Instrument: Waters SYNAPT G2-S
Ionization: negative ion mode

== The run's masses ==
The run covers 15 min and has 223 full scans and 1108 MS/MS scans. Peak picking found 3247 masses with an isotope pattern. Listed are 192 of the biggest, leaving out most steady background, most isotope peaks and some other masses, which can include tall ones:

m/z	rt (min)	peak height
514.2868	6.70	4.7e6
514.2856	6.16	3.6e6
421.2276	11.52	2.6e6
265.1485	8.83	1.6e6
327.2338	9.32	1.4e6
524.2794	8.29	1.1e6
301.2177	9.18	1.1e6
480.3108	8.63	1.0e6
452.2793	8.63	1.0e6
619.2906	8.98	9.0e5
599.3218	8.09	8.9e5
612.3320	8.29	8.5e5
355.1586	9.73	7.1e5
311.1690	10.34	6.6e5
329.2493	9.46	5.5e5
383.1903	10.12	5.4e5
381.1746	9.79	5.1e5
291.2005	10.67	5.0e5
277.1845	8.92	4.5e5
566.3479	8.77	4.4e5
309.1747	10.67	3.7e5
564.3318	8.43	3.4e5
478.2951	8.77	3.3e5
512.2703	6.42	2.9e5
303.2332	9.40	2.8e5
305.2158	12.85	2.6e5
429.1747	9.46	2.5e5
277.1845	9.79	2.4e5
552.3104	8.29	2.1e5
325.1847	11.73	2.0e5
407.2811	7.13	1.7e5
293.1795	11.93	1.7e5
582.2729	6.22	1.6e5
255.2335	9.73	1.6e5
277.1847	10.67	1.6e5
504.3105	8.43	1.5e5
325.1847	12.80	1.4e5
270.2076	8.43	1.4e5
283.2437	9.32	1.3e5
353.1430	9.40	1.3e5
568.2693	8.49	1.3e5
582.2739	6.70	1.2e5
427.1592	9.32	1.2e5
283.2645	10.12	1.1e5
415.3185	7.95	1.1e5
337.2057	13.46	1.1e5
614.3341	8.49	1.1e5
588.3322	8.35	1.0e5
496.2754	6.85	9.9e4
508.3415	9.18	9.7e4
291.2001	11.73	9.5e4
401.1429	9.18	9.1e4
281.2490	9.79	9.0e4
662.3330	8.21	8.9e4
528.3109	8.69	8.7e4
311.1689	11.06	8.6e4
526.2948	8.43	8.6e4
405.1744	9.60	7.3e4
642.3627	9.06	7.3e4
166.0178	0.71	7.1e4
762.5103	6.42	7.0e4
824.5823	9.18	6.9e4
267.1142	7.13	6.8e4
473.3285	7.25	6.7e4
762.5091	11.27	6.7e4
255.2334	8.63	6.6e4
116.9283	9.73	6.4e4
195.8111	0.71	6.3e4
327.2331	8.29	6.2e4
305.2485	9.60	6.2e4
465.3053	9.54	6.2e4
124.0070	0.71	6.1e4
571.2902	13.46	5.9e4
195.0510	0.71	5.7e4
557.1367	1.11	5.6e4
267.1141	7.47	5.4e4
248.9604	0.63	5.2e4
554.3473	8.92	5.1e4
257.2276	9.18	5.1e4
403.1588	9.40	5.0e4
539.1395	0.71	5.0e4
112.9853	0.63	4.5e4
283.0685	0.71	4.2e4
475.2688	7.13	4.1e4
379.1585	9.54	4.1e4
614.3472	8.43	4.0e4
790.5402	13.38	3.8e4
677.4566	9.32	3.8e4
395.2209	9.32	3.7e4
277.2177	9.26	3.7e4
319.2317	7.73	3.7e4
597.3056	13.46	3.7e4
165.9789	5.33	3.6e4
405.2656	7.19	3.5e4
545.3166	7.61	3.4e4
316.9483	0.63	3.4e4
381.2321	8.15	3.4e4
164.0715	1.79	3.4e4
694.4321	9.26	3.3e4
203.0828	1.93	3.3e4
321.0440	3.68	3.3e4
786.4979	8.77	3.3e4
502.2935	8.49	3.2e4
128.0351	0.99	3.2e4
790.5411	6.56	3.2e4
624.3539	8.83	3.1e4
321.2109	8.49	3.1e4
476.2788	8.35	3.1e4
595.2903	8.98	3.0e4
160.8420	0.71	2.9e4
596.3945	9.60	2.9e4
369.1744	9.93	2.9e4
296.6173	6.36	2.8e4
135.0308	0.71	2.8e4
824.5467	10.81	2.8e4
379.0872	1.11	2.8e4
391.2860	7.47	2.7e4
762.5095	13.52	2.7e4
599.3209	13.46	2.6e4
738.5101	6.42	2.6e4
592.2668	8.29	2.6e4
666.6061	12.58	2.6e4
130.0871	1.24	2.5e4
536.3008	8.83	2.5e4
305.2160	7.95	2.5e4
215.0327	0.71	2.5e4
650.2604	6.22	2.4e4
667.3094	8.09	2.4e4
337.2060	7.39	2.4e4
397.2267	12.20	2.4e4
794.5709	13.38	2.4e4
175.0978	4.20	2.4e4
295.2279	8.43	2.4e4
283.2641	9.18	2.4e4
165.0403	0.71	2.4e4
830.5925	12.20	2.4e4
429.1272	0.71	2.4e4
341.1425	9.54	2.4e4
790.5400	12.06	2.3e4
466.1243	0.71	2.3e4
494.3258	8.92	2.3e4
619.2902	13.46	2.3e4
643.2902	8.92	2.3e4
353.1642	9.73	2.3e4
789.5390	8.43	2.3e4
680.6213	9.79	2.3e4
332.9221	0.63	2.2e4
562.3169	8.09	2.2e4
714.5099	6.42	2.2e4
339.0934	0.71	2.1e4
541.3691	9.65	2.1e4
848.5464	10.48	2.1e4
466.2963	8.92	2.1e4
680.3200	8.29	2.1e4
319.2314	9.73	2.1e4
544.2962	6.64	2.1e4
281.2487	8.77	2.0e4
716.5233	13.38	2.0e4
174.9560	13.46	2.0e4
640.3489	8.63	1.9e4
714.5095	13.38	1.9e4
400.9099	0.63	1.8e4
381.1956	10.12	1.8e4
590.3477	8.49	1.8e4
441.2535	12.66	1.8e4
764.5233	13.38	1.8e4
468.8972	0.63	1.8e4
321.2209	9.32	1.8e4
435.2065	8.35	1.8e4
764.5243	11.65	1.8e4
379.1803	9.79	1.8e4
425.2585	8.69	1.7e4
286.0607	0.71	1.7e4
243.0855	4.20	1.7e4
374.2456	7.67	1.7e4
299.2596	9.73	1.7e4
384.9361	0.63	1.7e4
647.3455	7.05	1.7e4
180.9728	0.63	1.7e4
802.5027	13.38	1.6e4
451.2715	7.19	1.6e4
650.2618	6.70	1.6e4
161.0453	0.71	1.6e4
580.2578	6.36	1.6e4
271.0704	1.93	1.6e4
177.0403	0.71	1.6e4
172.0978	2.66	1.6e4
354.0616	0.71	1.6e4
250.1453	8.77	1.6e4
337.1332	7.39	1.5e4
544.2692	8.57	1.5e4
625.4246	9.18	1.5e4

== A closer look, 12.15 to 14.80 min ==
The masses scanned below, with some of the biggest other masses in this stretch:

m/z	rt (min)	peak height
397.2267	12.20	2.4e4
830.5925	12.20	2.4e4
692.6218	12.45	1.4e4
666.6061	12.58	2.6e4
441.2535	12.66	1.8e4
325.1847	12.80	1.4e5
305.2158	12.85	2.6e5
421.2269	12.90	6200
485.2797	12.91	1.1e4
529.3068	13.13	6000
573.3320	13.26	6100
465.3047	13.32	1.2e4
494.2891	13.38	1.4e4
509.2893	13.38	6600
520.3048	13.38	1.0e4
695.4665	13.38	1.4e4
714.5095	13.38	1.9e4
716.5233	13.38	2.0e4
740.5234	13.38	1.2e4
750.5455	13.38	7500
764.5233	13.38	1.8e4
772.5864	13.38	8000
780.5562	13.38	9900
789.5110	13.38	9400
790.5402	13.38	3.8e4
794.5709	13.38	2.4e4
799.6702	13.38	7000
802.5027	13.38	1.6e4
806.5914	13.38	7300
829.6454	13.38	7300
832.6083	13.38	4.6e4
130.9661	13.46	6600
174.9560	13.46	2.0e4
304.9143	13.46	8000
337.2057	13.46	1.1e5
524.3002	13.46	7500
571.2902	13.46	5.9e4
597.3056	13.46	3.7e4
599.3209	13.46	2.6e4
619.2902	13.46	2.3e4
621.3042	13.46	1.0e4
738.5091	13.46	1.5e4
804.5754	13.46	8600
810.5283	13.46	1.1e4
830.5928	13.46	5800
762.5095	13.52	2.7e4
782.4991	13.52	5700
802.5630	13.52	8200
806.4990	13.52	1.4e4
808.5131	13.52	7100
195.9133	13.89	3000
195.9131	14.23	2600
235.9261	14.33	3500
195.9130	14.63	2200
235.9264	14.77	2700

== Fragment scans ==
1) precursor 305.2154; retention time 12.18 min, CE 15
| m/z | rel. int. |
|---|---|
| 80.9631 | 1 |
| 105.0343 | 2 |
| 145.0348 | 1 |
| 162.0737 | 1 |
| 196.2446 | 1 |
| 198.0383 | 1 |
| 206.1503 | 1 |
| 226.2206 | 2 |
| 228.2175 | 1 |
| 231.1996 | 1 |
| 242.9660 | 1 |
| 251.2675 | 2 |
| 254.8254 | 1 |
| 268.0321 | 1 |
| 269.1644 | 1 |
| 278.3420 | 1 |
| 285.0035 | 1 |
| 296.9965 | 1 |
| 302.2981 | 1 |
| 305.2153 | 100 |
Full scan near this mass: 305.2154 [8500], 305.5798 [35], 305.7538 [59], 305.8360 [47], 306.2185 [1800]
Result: Ion formula C16H33O3S-; adduct and structure open. This scan alone may not settle the call.

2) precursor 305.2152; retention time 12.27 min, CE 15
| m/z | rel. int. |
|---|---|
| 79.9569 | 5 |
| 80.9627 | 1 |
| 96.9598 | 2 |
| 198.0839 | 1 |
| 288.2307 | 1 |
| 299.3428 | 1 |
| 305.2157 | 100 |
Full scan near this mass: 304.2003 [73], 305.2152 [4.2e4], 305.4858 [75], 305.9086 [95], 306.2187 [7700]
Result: Ion formula C16H33O3S-; adduct and structure open. This scan alone may not settle the call.

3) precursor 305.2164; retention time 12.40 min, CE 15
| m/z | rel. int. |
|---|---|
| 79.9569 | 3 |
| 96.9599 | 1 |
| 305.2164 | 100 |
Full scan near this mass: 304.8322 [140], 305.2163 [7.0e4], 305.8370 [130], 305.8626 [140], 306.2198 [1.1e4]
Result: Likely formula C16H34O3S ([M-H]-, ion C16H33O3S-). Likely class: Organic sulfonic acids and derivatives. This scan alone may not settle the call.
Structure candidates for C16H34O3S [M-H]-, most likely first:
1-Hexadecanesulfonic acid, CCCCCCCCCCCCCCCCS(=O)(=O)O: 42%
2-hexyldecane-1-sulfonic acid, CCCCCCCCC(CCCCCC)CS(=O)(=O)O: 4%
2-methylpentadecane-1-sulfonic acid, CCCCCCCCCCCCCC(C)CS(=O)(=O)O: 3%
something else: 51%

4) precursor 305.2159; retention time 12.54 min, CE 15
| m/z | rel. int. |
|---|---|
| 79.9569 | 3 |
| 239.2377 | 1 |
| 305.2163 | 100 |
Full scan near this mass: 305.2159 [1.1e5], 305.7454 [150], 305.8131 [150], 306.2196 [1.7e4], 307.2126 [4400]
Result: [M-H]- of C16H34O3S; probably 1-Hexadecanesulfonic acid, CCCCCCCCCCCCCCCCS(=O)(=O)O or a near isomer. This scan alone may not settle the call.
Fragment ions:
239.2377: C16H31O- loss of H2O2S
305.2163: C16H33O3S- (precursor)

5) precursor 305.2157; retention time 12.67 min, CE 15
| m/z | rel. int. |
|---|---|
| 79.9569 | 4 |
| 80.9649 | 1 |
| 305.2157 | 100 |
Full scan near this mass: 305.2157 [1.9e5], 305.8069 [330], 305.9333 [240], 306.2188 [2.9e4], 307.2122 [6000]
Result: [M-H]- of C16H34O3S; probably 1-Hexadecanesulfonic acid, CCCCCCCCCCCCCCCCS(=O)(=O)O or a near isomer. Likely class: Organic sulfonic acids and derivatives.
Fragment ions:
80.9649: HO3S-
305.2157: C16H33O3S- (precursor)

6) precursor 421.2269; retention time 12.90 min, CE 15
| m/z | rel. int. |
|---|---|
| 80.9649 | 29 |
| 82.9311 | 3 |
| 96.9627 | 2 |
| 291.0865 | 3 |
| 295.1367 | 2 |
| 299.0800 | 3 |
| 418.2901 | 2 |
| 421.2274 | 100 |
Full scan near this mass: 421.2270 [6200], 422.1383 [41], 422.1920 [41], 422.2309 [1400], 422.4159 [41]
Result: [M-H]- of C20H38O7S; best candidate, uncertain: Docusate, CCCCC(CC)COC(=O)CC(C(=O)OCC(CC)CCCC)S(=O)(=O)O.
Fragment ions:
80.9649: HO3S-
421.2274: C20H37O7S- (precursor)
Structure candidates for C20H38O7S [M-H]-, most likely first:
Docusate, CCCCC(CC)COC(=O)CC(C(=O)OCC(CC)CCCC)S(=O)(=O)O: 55%
1,4-dioctoxy-1,4-dioxobutane-2-sulfonic acid, CCCCCCCCOC(=O)CC(C(=O)OCCCCCCCC)S(=O)(=O)O: 8%
1,4-di(octan-3-yloxy)-1,4-dioxobutane-2-sulfonic acid, CCCCCC(CC)OC(=O)CC(C(=O)OC(CC)CCCCC)S(=O)(=O)O: 3%
1,4-di(octan-2-yloxy)-1,4-dioxobutane-2-sulfonic acid, CCCCCCC(C)OC(=O)CC(C(=O)OC(C)CCCCCC)S(=O)(=O)O: 3%
something else: 31%

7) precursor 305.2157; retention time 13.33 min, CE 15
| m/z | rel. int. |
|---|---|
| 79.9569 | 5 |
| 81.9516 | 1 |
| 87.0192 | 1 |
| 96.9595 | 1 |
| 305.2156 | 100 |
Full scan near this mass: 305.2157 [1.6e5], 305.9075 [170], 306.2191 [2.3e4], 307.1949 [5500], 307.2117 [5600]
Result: Tentatively 1-Hexadecanesulfonic acid, CCCCCCCCCCCCCCCCS(=O)(=O)O or a related isomer (C16H34O3S, [M-H]-).

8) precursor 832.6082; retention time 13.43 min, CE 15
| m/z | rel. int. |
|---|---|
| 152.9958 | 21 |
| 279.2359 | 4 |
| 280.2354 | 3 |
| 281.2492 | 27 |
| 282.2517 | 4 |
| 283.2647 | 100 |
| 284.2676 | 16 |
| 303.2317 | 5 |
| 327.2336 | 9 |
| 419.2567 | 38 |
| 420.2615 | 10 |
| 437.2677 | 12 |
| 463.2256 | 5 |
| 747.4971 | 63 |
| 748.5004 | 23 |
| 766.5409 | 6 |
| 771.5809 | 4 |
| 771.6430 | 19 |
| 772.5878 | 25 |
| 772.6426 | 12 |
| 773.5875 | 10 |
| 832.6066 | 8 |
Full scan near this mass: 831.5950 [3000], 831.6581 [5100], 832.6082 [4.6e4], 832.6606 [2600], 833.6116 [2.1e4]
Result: The fragments point to phosphatidylcholine: PC 18:0_18:1, C44H86NO8P, [M+HCOO]-. Double-bond positions are not determined.
Fragment ions:
152.9958: C3H6O5P-
281.2492: C18H33O2-
283.2647: C18H35O2-
327.2336: C22H31O2-
419.2567: C21H40O6P-
437.2677: C21H42O7P-
766.5409: C43H77NO8P-
772.5878: C43H83NO8P- loss of C2H4O2
832.6066: C45H87NO10P- (precursor)

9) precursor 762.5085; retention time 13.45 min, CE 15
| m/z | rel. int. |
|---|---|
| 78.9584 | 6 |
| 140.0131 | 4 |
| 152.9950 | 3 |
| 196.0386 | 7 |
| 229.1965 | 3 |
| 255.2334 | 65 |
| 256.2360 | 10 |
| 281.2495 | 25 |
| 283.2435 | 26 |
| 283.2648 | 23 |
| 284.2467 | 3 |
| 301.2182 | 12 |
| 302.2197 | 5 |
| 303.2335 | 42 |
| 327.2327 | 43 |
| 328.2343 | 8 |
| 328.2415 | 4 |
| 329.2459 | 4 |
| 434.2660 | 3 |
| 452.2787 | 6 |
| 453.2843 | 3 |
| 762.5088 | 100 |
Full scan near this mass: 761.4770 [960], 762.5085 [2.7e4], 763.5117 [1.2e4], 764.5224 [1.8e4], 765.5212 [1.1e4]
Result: phosphatidylethanolamine; PE 16:0_22:6; C43H74NO8P; [M-H]-. Chain lengths come from the fragments; sn-positions and double-bond positions are open.
Fragment ions:
78.9584: O3P-
152.9950: C3H6O5P-
196.0386: C5H11NO5P-
229.1965: C17H25-
255.2334: C16H31O2-
281.2495: C18H33O2-
283.2435: C21H31-
283.2648: C18H35O2-
301.2182: C20H29O2-
303.2335: C20H31O2-
327.2327: C22H31O2-
452.2787: C21H43NO7P-
762.5088: C43H73NO8P- (precursor)

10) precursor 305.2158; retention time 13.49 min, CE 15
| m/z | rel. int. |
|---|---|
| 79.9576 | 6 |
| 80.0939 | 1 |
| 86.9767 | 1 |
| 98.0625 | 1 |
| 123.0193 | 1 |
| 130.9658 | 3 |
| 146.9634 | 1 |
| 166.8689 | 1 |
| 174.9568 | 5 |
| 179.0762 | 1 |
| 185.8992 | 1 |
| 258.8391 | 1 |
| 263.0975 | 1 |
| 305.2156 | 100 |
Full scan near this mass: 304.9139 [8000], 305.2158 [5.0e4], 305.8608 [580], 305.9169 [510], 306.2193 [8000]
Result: Ion formula probably C16H33O3S-.

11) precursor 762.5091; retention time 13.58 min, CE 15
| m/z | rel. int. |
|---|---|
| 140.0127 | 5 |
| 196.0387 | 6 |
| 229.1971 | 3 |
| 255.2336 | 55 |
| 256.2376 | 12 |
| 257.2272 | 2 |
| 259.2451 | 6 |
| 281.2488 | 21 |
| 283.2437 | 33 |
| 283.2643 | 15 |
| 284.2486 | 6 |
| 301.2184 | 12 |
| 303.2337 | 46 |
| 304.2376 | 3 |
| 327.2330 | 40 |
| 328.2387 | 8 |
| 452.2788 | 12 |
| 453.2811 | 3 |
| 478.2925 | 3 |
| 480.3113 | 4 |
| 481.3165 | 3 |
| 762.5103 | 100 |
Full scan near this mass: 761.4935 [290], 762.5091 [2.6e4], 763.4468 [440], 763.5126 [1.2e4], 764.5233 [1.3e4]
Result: Lipid: PE 16:0_22:6 (C43H74NO8P, [M-H]-). Chain lengths come from the fragments; sn-positions and double-bond positions are open.
Fragment ions:
140.0127: C2H7NO4P-
196.0387: C5H11NO5P-
229.1971: C17H25-
255.2336: C16H31O2-
257.2272: C19H29-
281.2488: C18H33O2-
283.2437: C21H31-
283.2643: C18H35O2-
301.2184: C20H29O2-
303.2337: C20H31O2-
327.2330: C22H31O2-
452.2788: C21H43NO7P-
478.2925: C23H45NO7P-
762.5103: C43H73NO8P- (precursor)

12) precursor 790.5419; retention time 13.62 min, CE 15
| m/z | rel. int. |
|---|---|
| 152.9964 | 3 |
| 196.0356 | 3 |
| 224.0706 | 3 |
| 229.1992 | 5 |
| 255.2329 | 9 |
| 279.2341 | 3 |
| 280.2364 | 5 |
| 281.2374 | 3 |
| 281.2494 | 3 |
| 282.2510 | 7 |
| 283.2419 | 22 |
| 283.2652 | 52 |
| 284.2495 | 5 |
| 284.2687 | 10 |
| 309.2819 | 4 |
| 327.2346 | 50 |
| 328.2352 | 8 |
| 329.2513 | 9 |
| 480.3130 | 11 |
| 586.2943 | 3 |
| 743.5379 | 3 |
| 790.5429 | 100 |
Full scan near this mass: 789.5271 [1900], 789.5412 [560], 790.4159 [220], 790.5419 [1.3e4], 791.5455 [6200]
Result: Likely formula C45H78NO8P ([M-H]-, ion C45H77NO8P-). Likely class: Glycerophospholipids.
Fragment ions:
152.9964: C3H6O5P-
255.2329: C16H31O2-
279.2341: C18H31O2-
281.2494: C18H33O2-
283.2652: C18H35O2-
480.3130: C30H42NO4-
790.5429: C45H77NO8P- (precursor)

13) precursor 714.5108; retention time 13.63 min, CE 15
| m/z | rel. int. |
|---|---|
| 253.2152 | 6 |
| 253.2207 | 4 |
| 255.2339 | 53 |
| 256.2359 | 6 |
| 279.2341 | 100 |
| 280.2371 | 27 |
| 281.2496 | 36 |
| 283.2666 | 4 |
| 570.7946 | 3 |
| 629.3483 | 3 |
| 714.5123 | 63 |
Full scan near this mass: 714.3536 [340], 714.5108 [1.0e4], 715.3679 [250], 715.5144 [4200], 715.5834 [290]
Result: Lipid: PE 16:0_18:2 (C39H74NO8P, [M-H]-).
Fragment ions:
255.2339: C16H31O2-
279.2341: C18H31O2-
281.2496: C18H33O2-
714.5123: C39H73NO8P- (precursor)

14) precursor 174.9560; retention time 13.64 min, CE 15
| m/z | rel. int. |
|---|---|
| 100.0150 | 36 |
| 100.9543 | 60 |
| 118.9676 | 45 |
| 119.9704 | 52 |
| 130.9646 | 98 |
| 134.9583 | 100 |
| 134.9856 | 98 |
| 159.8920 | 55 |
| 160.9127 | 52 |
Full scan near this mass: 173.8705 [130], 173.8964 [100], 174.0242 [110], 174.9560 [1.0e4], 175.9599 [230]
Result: Reads as inorganic or metal-containing ion. This scan alone may not settle the call.

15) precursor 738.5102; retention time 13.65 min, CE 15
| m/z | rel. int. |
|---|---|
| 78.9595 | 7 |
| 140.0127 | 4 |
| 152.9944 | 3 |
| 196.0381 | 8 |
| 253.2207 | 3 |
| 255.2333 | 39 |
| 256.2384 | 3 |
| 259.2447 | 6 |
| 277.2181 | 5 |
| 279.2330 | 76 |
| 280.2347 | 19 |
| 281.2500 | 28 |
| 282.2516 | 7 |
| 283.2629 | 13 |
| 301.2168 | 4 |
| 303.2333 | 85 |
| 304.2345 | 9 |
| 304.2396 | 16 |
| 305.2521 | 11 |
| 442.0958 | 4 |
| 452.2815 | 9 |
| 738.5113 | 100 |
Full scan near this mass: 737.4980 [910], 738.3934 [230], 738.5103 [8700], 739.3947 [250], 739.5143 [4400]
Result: PE 36:4, C41H74NO8P, [M-H]-; phosphatidylethanolamine by its class-specific fragments. Only the total of carbons and double bonds is known.
Fragment ions:
78.9595: O3P-
140.0127: C2H7NO4P-
196.0381: C5H11NO5P-
255.2333: C16H31O2-
277.2181: C18H29O2-
279.2330: C18H31O2-
301.2168: C20H29O2-
303.2333: C20H31O2-
738.5113: C41H73NO8P- (precursor)

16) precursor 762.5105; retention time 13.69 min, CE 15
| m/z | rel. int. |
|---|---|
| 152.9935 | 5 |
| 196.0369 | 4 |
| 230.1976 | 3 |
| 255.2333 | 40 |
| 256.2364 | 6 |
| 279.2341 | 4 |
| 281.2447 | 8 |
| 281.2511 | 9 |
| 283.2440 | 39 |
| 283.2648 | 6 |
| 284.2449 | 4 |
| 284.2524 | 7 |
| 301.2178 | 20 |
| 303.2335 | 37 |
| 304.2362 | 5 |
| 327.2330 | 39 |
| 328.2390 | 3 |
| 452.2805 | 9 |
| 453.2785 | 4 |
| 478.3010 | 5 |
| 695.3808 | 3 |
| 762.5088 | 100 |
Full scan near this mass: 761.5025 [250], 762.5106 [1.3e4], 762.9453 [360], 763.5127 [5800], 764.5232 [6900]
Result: [M-H]- of PE 16:0_22:6, C43H74NO8P (rule-based lipid annotation). Chain lengths come from the fragments; sn-positions and double-bond positions are open.
Fragment ions:
255.2333: C16H31O2-
279.2341: C18H31O2-
283.2440: C21H31-
283.2648: C18H35O2-
301.2178: C20H29O2-
303.2335: C20H31O2-
327.2330: C22H31O2-
452.2805: C28H38NO4-
453.2785: C25H42O5P-
762.5088: C43H73NO8P- (precursor)

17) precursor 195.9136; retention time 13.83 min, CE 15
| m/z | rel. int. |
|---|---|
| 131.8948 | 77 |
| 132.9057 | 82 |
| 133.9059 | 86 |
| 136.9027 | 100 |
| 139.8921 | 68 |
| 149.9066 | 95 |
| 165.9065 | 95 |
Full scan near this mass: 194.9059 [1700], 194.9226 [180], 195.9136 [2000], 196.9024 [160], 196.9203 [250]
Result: Ion formula probably C5HCl3NO-. Much of the strong signal is not assigned to this ion.

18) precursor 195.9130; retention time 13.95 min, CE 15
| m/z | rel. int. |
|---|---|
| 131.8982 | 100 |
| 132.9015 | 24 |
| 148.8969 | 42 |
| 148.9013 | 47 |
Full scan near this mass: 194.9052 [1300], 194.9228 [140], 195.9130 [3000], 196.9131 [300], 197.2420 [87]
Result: Reads as inorganic or metal-containing ion.

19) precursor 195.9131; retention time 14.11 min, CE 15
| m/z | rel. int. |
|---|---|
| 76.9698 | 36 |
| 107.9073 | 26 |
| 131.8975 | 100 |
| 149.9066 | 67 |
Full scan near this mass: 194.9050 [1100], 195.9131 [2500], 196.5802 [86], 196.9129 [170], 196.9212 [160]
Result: Ion formula probably C5HCl3NO-. Much of the strong signal is not assigned to this ion.

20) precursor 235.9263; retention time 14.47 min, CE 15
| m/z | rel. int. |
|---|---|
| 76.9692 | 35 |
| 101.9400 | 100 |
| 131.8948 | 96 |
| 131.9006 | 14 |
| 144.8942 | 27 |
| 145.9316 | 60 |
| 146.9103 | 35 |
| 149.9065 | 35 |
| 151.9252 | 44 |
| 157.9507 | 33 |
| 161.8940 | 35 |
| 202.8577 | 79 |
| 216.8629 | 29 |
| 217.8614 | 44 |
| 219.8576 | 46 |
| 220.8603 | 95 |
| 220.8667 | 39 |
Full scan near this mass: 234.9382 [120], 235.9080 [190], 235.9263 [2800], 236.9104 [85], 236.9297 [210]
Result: Reads as inorganic or metal-containing ion. This scan alone may not settle the call.

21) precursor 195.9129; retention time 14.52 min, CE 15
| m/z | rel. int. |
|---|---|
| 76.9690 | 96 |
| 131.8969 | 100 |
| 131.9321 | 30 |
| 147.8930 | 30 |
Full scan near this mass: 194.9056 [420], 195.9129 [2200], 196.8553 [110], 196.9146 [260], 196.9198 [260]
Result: Reads as inorganic or metal-containing ion. This scan alone may not settle the call.

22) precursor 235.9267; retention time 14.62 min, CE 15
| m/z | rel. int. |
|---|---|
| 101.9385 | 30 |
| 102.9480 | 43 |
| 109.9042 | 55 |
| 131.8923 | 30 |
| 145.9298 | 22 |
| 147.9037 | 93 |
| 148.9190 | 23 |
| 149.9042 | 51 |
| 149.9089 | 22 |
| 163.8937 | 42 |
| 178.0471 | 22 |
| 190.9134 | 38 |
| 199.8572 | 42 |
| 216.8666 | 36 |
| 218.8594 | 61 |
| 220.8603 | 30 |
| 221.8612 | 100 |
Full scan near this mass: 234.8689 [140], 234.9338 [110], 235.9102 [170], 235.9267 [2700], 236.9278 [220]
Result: Reads as inorganic or metal-containing ion. This scan alone may not settle the call.

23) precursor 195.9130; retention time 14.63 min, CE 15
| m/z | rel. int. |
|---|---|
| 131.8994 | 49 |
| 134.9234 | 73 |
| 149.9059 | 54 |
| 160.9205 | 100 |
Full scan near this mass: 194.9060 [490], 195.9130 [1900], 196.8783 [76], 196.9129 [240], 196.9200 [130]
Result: Ion formula probably C5HCl3NO-. Much of the strong signal is not assigned to this ion.

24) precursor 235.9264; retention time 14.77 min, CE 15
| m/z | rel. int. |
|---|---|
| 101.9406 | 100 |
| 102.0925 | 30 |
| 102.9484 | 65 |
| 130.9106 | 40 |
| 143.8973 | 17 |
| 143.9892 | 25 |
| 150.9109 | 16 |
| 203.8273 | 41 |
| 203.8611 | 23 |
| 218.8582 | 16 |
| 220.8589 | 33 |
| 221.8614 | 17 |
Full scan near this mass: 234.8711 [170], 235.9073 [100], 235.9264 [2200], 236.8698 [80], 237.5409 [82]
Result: Reads as inorganic or metal-containing ion. This scan alone may not settle the call.

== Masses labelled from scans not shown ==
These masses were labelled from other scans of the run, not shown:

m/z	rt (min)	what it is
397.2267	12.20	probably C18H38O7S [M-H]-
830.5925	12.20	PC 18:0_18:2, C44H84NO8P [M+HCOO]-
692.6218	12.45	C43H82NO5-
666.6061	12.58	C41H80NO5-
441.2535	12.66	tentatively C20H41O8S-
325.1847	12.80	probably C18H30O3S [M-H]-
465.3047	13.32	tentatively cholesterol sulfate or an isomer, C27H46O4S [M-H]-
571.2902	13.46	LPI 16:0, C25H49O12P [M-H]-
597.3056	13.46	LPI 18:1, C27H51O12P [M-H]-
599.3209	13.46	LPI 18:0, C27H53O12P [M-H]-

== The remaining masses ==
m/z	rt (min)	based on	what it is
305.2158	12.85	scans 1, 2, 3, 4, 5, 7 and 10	likely 1-Hexadecanesulfonic acid or an isomer, C16H34O3S [M-H]-, usually a lab contaminant
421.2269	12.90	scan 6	tentatively Docusate, C20H38O7S [M-H]-, usually a lab contaminant
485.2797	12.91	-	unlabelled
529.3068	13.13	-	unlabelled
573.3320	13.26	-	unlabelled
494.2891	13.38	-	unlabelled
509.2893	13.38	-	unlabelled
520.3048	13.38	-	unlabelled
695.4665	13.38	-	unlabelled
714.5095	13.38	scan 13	PE 16:0_18:2, C39H74NO8P [M-H]-
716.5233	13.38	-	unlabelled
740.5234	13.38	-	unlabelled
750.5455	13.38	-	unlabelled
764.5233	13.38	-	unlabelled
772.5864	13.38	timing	probably an in-source fragment of the molecule that gives 832.6083 (PC 18:0_18:1)
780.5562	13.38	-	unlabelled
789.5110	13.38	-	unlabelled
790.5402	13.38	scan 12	probably C45H78NO8P [M-H]-
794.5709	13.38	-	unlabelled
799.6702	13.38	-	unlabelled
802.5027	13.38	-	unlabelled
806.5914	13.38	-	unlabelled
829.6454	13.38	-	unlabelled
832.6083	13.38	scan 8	PC 18:0_18:1, C44H86NO8P [M+HCOO]-
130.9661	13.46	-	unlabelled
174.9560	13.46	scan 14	probably an inorganic or metal-containing ion
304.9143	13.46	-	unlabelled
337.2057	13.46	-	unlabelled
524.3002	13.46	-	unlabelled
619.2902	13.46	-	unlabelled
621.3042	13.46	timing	probably [M+Na-2H]- of the molecule that gives 599.3209 (LPI 18:0)
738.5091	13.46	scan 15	PE 36:4, C41H74NO8P [M-H]-
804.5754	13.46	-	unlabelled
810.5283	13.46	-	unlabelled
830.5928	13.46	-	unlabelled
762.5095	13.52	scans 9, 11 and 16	PE 16:0_22:6, C43H74NO8P [M-H]-
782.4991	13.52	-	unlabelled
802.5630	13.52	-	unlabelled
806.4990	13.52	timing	probably [M-H+HCOONa]- of the molecule that gives 738.5091 (PE 36:4)
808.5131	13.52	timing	probably [M+HCOO]- of the molecule that gives 762.5095 (PE 16:0_22:6)
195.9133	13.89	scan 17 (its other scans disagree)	tentatively C5HCl3NO- (the spectrum may be mixed)
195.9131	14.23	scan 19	tentatively C5HCl3NO- (the spectrum may be mixed)
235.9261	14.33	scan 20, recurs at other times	probably an inorganic or metal-containing ion (perhaps background, or a peak's tail)
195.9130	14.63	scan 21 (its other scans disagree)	probably an inorganic or metal-containing ion
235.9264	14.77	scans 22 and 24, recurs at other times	probably an inorganic or metal-containing ion (perhaps background, or a peak's tail)

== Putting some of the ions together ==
- At 13.38 min, 2 masses probably come from one molecule, PC 18:0_18:1 (C44H86NO8P): 832.6083 [M+HCOO]- and 772.5864 fragment.
- At 13.46 min, 2 masses probably come from one molecule, PE 36:4 (C41H74NO8P): 738.5091 [M-H]- and 806.4990 [M-H+HCOONa]-.
- At 13.46 min, 2 masses probably come from one molecule, LPI 18:0 (C27H53O12P): 599.3209 [M-H]- and 621.3042 [M+Na-2H]-.
- At 13.52 min, 2 masses probably come from one molecule, PE 16:0_22:6 (C43H74NO8P): 762.5095 [M-H]- and 808.5131 [M+HCOO]-.